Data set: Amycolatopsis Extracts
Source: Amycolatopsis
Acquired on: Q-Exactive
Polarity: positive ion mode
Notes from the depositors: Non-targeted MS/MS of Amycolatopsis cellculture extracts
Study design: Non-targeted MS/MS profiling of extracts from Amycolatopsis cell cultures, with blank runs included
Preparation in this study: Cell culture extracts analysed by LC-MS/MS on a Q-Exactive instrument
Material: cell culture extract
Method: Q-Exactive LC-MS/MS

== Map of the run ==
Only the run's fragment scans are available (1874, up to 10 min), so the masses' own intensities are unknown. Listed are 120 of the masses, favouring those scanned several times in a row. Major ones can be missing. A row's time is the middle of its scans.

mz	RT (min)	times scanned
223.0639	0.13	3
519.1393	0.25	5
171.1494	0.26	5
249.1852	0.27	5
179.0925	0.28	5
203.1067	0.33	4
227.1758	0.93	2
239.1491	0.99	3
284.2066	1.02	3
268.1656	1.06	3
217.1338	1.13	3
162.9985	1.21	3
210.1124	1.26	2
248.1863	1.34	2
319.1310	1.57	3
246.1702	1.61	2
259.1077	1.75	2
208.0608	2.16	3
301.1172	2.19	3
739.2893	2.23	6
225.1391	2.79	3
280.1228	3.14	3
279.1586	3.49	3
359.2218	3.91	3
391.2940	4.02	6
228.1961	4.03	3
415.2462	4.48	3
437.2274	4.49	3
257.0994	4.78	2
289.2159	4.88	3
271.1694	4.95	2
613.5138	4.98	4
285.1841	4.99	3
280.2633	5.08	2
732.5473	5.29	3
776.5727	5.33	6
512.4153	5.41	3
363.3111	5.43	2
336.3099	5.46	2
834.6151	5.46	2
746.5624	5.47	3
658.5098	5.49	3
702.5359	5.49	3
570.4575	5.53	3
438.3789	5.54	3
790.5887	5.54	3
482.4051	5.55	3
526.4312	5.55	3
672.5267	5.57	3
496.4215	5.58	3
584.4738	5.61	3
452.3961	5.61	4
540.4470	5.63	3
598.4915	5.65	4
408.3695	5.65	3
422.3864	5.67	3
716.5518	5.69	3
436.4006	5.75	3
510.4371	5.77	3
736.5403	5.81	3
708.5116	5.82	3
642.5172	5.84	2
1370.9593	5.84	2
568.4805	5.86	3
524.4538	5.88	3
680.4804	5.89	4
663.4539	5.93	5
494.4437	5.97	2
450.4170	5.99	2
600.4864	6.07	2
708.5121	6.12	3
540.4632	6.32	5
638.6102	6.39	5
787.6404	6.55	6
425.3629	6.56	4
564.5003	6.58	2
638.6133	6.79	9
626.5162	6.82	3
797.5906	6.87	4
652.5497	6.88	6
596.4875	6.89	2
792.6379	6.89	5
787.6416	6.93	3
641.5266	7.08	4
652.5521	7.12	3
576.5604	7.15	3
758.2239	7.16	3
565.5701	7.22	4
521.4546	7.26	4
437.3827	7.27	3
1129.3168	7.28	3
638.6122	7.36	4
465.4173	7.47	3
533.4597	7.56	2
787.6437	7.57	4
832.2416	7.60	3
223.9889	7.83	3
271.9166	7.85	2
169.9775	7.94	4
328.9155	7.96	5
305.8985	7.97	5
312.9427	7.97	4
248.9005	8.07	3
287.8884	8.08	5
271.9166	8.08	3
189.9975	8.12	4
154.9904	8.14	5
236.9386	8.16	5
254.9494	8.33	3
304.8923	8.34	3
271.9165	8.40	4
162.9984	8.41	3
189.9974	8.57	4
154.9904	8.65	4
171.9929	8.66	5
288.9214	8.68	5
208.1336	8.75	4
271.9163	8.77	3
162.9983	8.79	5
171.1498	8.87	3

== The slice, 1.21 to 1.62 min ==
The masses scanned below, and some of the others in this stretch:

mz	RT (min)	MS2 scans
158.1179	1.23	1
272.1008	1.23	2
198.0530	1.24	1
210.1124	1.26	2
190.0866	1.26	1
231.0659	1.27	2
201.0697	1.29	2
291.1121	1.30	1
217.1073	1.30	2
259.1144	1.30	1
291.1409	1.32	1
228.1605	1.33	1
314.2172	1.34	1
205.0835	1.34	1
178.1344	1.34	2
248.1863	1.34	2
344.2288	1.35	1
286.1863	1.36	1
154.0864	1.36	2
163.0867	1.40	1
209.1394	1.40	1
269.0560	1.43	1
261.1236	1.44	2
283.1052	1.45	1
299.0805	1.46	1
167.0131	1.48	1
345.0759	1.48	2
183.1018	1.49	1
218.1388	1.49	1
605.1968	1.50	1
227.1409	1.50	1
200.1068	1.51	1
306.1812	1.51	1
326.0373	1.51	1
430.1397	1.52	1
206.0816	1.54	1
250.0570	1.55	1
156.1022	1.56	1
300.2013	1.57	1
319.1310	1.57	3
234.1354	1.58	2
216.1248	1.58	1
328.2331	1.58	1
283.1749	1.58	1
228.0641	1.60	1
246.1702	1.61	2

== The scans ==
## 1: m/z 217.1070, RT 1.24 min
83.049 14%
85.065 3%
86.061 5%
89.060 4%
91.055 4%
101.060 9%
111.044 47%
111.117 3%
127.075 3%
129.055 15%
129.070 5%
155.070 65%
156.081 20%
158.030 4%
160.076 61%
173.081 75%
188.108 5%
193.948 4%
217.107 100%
The ion is C10H17O5+. Estimated probability 0.99.
Assigned peaks: 83.049 C5H7O+; 89.060 C4H9O2+; 91.055 C7H7+; 101.060 C5H9O2+; 111.044 C6H7O2+; 129.055 C6H9O3+ loss of C4H8O2; 155.070 C8H11O3+ loss of C2H6O2; 173.081 C8H13O4+ loss of C2H4O; 217.107 precursor

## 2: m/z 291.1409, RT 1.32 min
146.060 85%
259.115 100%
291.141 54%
Tentative composition C11H24NaO7+. Another ion of the same compound would help confirm this. Estimated probability 0.64.
Assigned peaks: 259.115 C10H20NaO6+ loss of CH4O; 291.141 precursor

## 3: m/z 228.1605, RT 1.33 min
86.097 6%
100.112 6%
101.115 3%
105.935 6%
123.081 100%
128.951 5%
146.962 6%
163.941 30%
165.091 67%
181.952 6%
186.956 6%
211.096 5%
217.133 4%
C12H22NO3+; most likely C12H18O3 as [M+NH4]+. No structure assigned. Estimated probability 0.70.
Assigned peaks: 123.081 C8H11O+; 165.091 C10H13O2+

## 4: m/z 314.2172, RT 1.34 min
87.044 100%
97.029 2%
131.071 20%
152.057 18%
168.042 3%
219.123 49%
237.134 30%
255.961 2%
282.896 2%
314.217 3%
Fragments with one fitting formula: 87.044 C4H7O2+. Formula: undetermined. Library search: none.

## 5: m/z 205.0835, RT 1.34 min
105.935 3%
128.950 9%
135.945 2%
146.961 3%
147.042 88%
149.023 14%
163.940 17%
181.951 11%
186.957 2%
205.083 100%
Tentative composition C10H14NaO3+. Estimated probability 0.66.
Assigned peaks: 147.042 C7H8NaO2+ loss of C3H6O; 205.083 precursor

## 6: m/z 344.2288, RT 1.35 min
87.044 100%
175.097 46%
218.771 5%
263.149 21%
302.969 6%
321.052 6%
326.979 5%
Tentatively heptaethylene glycol, OCCOCCOCCOCCOCCOCCOCCO (C14H30O8, [M+NH4]+). Estimated probability 0.65.
Possible structures for C14H30O8 [M+NH4]+ (probability): heptaethylene glycol, OCCOCCOCCOCCOCCOCCOCCO, p=65%; not listed, p=35%
Assigned peaks: 87.044 C4H7O2+; 175.097 C8H15O4+; 263.149 C12H23O6+

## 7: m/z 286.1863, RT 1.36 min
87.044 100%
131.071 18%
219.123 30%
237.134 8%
C11H28NO7+; most likely C11H24O7 as [M+NH4]+. No structure assigned. Estimated probability 0.71.
Possible structures for C11H24O7 [M+NH4]+ (probability): COC(O)COCCOCCOCCOCCO, p=15%; not listed, p=85%
Assigned peaks: 87.044 C4H7O2+; 131.071 C6H11O3+; 219.123 C10H19O5+; 237.134 C10H21O6+

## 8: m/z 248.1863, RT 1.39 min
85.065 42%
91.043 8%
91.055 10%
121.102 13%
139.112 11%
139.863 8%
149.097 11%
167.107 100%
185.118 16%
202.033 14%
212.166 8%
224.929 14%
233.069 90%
Tentative composition C12H26NO4+. Estimated probability 0.80.
Assigned peaks: 85.065 C5H9O+; 91.055 C7H7+; 121.102 C9H13+; 139.112 C9H15O+; 149.097 C10H13O+; 167.107 C10H15O2+; 185.118 C10H17O3+; 212.166 C12H22NO2+ loss of 2 H2O

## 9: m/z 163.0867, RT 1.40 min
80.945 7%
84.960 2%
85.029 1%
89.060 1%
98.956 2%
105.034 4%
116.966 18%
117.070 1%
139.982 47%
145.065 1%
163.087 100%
Tentative composition C9H11N2O+. This spectrum alone may not be enough to confirm it.

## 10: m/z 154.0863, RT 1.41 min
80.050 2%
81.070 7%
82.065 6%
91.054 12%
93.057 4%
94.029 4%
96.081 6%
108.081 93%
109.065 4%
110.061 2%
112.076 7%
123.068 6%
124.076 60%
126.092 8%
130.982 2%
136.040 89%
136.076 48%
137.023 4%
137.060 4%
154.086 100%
The ion is C8H12NO2+. Estimated probability 0.99.
Assigned peaks: 81.070 C6H9+ loss of C2H3NO2; 82.065 C5H8N+ loss of C3H4O2; 91.054 C7H7+ loss of CH5NO2; 94.029 C5H4NO+ loss of C3H8O; 96.081 C6H10N+ loss of C2H2O2; 108.081 C7H10N+ loss of CH2O2; 109.065 C7H9O+ loss of CH3NO; 112.076 C6H10NO+ loss of C2H2O; 124.076 C7H10NO+ loss of CH2O; 126.092 C7H12NO+ loss of CO; 136.076 C8H10NO+ loss of H2O; 137.060 C8H9O2+ loss of NH3; 154.086 precursor

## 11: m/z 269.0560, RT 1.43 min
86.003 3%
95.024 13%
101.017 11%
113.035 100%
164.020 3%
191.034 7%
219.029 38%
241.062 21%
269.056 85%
Precursor loses CO to 241.062. Fragments with one fitting formula: 113.035 C4H5N2O2+, 95.024 C4H3N2O+. Ranked ion formulas (unconfirmed): C9H12F3N2O2S+, score 0.11. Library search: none.

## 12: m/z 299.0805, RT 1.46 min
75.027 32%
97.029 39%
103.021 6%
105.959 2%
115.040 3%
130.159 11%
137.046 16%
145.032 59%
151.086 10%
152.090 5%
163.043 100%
[M+H]+ of 5'-Methylthioinosine (C11H14N4O4S); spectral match. CSCC1OC(n2cnc3c(=O)[nH]cnc32)C(O)C1O Stereochemistry is not determined.
Assigned peaks: 75.027 C3H7S+; 97.029 C5H5O2+; 103.021 C4H7OS+; 115.040 C5H7O3+; 137.046 C5H5N4O+ (piece *n1cnc2c(=O)[nH]cnc21); 145.032 C6H9O2S+; 163.043 C6H11O3S+ (piece *C1OC(CSC)C(O)C1O)

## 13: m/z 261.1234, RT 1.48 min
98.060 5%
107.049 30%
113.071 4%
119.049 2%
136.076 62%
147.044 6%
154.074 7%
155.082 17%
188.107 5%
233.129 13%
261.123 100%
Level 3: C14H16N2O3 | [M+H]+ | cyclo(tyrosyl-prolyl) or isomer | O=C1C(Cc2ccc(O)cc2)N=C(O)C2CCCN12.
Assigned peaks: 98.060 C5H8NO+; 107.049 C7H7O+; 113.071 C5H9N2O+; 119.049 C8H7O+; 136.076 C8H10NO+; 147.044 C9H7O2+; 154.074 C7H10N2O2+•; 155.082 C7H11N2O2+; 188.107 C12H14NO+ loss of C2H3NO2; 233.129 C13H17N2O2+ loss of CO; 261.123 precursor

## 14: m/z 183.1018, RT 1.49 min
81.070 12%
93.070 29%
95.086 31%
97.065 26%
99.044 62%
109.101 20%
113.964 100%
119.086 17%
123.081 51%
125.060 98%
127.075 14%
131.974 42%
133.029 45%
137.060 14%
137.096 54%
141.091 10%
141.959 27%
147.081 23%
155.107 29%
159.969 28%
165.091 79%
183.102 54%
C10H15O3+; most likely C10H14O3 as [M+H]+. No structure assigned. Estimated probability 0.83.
Assigned peaks: 81.070 C6H9+; 93.070 C7H9+ loss of C3H6O3; 95.086 C7H11+ loss of C3H4O3; 97.065 C6H9O+ loss of C4H6O2; 99.044 C5H7O2+ loss of C5H8O; 109.101 C8H13+ loss of C2H2O3; 119.086 C9H11+ loss of CH2O2 + H2O; 123.081 C8H11O+ loss of C2H4O2; 125.060 C7H9O2+ loss of C3H6O; 127.075 C7H11O2+ loss of C3H4O; 137.060 C8H9O2+ loss of C2H6O; 137.096 C9H13O+ loss of CH2O2; 141.091 C8H13O2+ loss of C2H2O; 147.081 C10H11O+ loss of 2 H2O; 155.107 C9H15O2+ loss of CO; 165.091 C10H13O2+ loss of H2O; 183.102 precursor

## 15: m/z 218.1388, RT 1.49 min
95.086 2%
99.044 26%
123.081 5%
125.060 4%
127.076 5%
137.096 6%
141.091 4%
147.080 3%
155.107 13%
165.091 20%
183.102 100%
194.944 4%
The ion is C10H20NO4+. Estimated probability 1.00.
Assigned peaks: 99.044 C5H7O2+; 123.081 C8H11O+; 127.076 C7H11O2+ loss of C3H9NO2; 137.096 C9H13O+; 155.107 C9H15O2+ loss of CH5NO2; 165.091 C10H13O2+ loss of 2 H2O + NH3; 183.102 C10H15O3+ loss of H2O + NH3

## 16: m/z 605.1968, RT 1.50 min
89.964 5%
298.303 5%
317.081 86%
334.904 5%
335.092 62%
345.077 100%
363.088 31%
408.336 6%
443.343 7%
Ranked ion formulas (unconfirmed): C32H33N2O8S+, score 0.09. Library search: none.

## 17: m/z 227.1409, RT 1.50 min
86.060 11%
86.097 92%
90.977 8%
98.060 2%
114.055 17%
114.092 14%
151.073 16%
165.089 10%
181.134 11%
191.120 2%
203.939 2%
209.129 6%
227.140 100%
C11H19N2O3+; most likely C11H18N2O3 as [M+H]+. No structure assigned. Estimated probability 0.96.
Possible structures for C11H18N2O3 [M+H]+ (probability): CC(C)CC1NC(=O)C2C(O)CCN2C1=O, p=7%; cyclo(L-Leu-L-4-Hyp), CC(C)CC1NC(=O)C2CC(O)CN2C1=O, p=6%; CC(C)CC1N=C(O)C2CCC(O)N2C1=O, p=4%; not listed, p=83%
Assigned peaks: 86.060 C4H8NO+; 86.097 C5H12N+; 114.055 C5H8NO2+; 114.092 C6H12NO+; 181.134 C10H17N2O+ loss of CH2O2; 209.129 C11H17N2O2+ loss of H2O; 227.140 precursor

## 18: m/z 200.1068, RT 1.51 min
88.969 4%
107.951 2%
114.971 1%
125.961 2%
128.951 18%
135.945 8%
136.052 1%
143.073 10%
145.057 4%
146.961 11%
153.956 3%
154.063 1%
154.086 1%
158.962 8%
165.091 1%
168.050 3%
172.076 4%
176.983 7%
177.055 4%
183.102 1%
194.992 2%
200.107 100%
Tentative composition C13H14NO+. This spectrum alone may not be enough to confirm it.

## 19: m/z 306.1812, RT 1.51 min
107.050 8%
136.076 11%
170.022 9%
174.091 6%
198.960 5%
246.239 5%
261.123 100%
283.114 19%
Tentative composition C16H24N3O3+. Estimated probability 0.54.
Assigned peaks: 107.050 C7H7O+; 136.076 C8H10NO+; 174.091 C11H12NO+; 261.123 C14H17N2O3+ loss of C2H7N

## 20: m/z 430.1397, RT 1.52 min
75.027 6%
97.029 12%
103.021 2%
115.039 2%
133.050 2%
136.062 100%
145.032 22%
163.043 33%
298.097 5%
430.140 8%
C16H24N5O7S+; most likely C16H23N5O7S as [M+H]+. No structure assigned. Estimated probability 0.89.
Possible structures for C16H23N5O7S [M+H]+ (probability): CSCC1OC(n2cnc3c(NC4OC(CO)C(O)C4O)ncnc32)C(O)C1O (in silico), p=20%; not listed, p=80%
Assigned peaks: 75.027 C3H7S+; 97.029 C5H5O2+; 136.062 C5H6N5+; 145.032 C6H9O2S+; 163.043 C6H11O3S+; 298.097 C11H16N5O3S+; 430.140 precursor

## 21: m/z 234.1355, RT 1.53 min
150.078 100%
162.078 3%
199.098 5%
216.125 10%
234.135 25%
C11H16N5O+; most likely C11H15N5O as [M+H]+. No structure assigned. Estimated probability 0.98. Class: Imidazopyrimidines.
Assigned peaks: 150.078 C6H8N5+ loss of C5H8O; 199.098 C11H11N4+ loss of H2O + NH3; 216.125 C11H14N5+ loss of H2O; 234.135 precursor

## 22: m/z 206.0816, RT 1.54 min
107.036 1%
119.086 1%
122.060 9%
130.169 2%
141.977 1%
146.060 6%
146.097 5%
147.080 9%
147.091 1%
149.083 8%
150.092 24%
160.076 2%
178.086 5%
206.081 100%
The ion is C11H12NO3+. Estimated probability 0.96.
Assigned peaks: 119.086 C9H11+ loss of C2HNO3; 122.060 C7H8NO+ loss of C4H4O2; 146.060 C9H8NO+ loss of C2H4O2; 147.080 C10H11O+ loss of CHNO2; 149.083 C9H11NO+•; 150.092 C9H12NO+ loss of C2O2; 160.076 C10H10NO+ loss of CH2O2; 178.086 C10H12NO2+ loss of CO; 206.081 precursor

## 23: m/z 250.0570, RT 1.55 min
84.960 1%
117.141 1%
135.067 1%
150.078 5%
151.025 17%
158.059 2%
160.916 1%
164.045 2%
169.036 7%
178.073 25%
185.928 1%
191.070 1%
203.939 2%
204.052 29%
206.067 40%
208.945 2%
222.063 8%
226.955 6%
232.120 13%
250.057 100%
C9H8N5O4+; most likely C9H7N5O4 as [M+H]+. No structure assigned. Estimated probability 0.85.
Possible structures for C9H7N5O4 [M+H]+ (probability): Nc1nc2ncc(C(=O)CC(=O)O)nc2c(=O)[nH]1 (in silico), p=9%; 1-(2-amino-3-hydroxy-4-oxopteridin-6-yl)propane-1,2-dione, CC(=O)C(=O)c1cnc2nc(N)n(O)c(=O)c2n1, p=4%; not listed, p=87%
Assigned peaks: 150.078 C6H8N5+ loss of C3O4; 151.025 C5H3N4O2+ loss of C4H5NO2; 164.045 C7H6N3O2+ loss of C2H2N2O2; 169.036 C5H5N4O3+ loss of C4H3NO; 178.073 C7H8N5O+ loss of C2O3; 204.052 C8H6N5O2+ loss of CH2O2; 206.067 C8H8N5O2+ loss of CO2; 222.063 C8H8N5O3+ loss of CO; 250.057 precursor

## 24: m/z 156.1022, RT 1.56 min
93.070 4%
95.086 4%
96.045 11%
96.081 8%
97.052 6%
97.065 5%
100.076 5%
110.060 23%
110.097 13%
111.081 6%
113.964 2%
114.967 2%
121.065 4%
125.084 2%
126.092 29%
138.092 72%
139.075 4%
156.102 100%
C8H14NO2+; most likely C8H13NO2 as [M+H]+. No structure assigned. Estimated probability 0.76.
Assigned peaks: 93.070 C7H9+ loss of CH5NO2; 95.086 C7H11+ loss of CH3NO2; 96.045 C5H6NO+ loss of C3H8O; 96.081 C6H10N+ loss of C2H4O2; 97.065 C6H9O+ loss of C2H5NO; 100.076 C5H10NO+ loss of C3H4O; 110.060 C6H8NO+ loss of C2H6O; 110.097 C7H12N+ loss of CH2O2; 111.081 C7H11O+ loss of CH3NO; 121.065 C8H9O+ loss of H2O + NH3; 126.092 C7H12NO+ loss of CH2O; 138.092 C8H12NO+ loss of H2O; 139.075 C8H11O2+ loss of NH3; 156.102 precursor

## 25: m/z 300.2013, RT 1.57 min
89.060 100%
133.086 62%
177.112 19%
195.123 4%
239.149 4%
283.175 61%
Best structure, with high confidence: Hexaethylene glycol, OCCOCCOCCOCCOCCOCCO (C12H26O7, [M+NH4]+). Estimated probability 0.95. Class: Organooxygen compounds.
Possible structures for C12H26O7 [M+NH4]+ (probability): Hexaethylene glycol, OCCOCCOCCOCCOCCOCCO, p=95%; not listed, p=5%
Assigned peaks: 89.060 C4H9O2+ (piece *CCOCCO); 133.086 C6H13O3+ (piece *CCOCCOCCO); 283.175 C12H27O7+ loss of NH3

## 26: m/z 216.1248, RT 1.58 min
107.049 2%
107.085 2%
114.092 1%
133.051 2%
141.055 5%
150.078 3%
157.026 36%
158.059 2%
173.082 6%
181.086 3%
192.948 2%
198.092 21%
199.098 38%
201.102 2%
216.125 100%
[M+H]+ of C11H13N5; a weak lead is indanidine, Cn1cc2c(NC3=NCCN3)cccc2n1 or something close to it.

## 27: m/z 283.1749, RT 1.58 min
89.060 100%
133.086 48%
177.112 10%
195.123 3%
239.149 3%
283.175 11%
Comes out with scan 25, and together they fit one molecule, C12H26O7, as [M+NH4]+ there and [M+H]+ here. Neutral formula C12H26O7 ([M+H]+); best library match Hexaethylene glycol, SMILES OCCOCCOCCOCCOCCOCCO.
Assigned peaks: 89.060 C4H9O2+ (piece *CCOCCO); 133.086 C6H13O3+ (piece *CCOCCOCCO); 177.112 C8H17O4+ (piece *CCOCCOCCOCCO); 195.123 C8H19O5+ (piece *OCCOCCOCCOCCO); 239.149 C10H23O6+ loss of C2H4O; 283.175 precursor

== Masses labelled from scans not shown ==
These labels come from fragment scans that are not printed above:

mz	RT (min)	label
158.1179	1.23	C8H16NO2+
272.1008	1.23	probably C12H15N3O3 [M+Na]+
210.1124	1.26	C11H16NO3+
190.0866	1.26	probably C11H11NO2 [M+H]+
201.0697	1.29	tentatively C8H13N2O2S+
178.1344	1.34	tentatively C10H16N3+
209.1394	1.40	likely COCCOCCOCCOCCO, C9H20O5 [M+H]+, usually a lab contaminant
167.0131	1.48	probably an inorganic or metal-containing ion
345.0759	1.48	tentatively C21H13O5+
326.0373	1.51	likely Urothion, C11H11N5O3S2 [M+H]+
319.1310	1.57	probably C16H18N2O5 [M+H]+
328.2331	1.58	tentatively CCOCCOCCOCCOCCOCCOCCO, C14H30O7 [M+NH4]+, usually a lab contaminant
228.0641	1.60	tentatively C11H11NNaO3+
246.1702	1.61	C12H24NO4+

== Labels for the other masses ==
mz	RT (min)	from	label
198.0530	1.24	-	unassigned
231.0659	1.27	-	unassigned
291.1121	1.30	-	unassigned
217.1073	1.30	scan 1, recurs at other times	C10H17O5+ (perhaps background, or a peak's tail)
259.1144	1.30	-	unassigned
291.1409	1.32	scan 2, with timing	probably [M+Na]+ of the molecule that gives 286.1863 (C11H24O7)
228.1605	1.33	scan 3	probably C12H18O3 [M+NH4]+
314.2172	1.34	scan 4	unassigned
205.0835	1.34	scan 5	tentatively C10H14NaO3+
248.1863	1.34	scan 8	tentatively C12H26NO4+
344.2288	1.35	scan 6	tentatively heptaethylene glycol, C14H30O8 [M+NH4]+, usually a lab contaminant
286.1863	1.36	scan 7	probably C11H24O7 [M+NH4]+
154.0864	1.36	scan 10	C8H12NO2+
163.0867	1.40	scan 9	tentatively C9H11N2O+
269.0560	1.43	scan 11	unassigned
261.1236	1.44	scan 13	tentatively cyclo(tyrosyl-prolyl) or an isomer, C14H16N2O3 [M+H]+
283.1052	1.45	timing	probably [M+Na]+ of the molecule that gives 261.1236 (tentatively cyclo(tyrosyl-prolyl) or an isomer)
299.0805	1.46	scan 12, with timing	putatively 5'-Methylthioinosine, C11H14N4O4S [M+H]+, though it may just be [M+K]+ of the molecule that gives 261.1236 (tentatively cyclo(tyrosyl-prolyl) or an isomer)
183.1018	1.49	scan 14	probably C10H14O3 [M+H]+
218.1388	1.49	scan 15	C10H20NO4+
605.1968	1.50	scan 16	unassigned
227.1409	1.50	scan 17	probably C11H18N2O3 [M+H]+
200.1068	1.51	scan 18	tentatively C13H14NO+
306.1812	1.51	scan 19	tentatively C16H24N3O3+
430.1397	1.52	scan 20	probably C16H23N5O7S [M+H]+
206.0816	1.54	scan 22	C11H12NO3+
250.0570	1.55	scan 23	probably C9H7N5O4 [M+H]+
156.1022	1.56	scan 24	probably C8H13NO2 [M+H]+
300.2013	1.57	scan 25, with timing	probably [M+NH4]+ of the molecule that gives 283.1749 (putatively Hexaethylene glycol), usually a lab contaminant
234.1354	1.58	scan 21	probably C11H15N5O [M+H]+
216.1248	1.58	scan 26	tentatively indanidine or an isomer, C11H13N5 [M+H]+
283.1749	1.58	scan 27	putatively Hexaethylene glycol, C12H26O7 [M+H]+, usually a lab contaminant

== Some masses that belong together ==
- At 1.36 min, 2 masses probably come from one molecule, C11H24O7: 286.1863 [M+NH4]+ and 291.1409 [M+Na]+.
- At 1.44 min, 2 masses probably come from one molecule, tentatively cyclo(tyrosyl-prolyl) or an isomer (C14H16N2O3): 261.1236 [M+H]+ and 283.1052 [M+Na]+.
- At 1.58 min, 2 masses probably come from one molecule, putatively Hexaethylene glycol (C12H26O7), usually a lab contaminant: 283.1749 [M+H]+ and 300.2013 [M+NH4]+.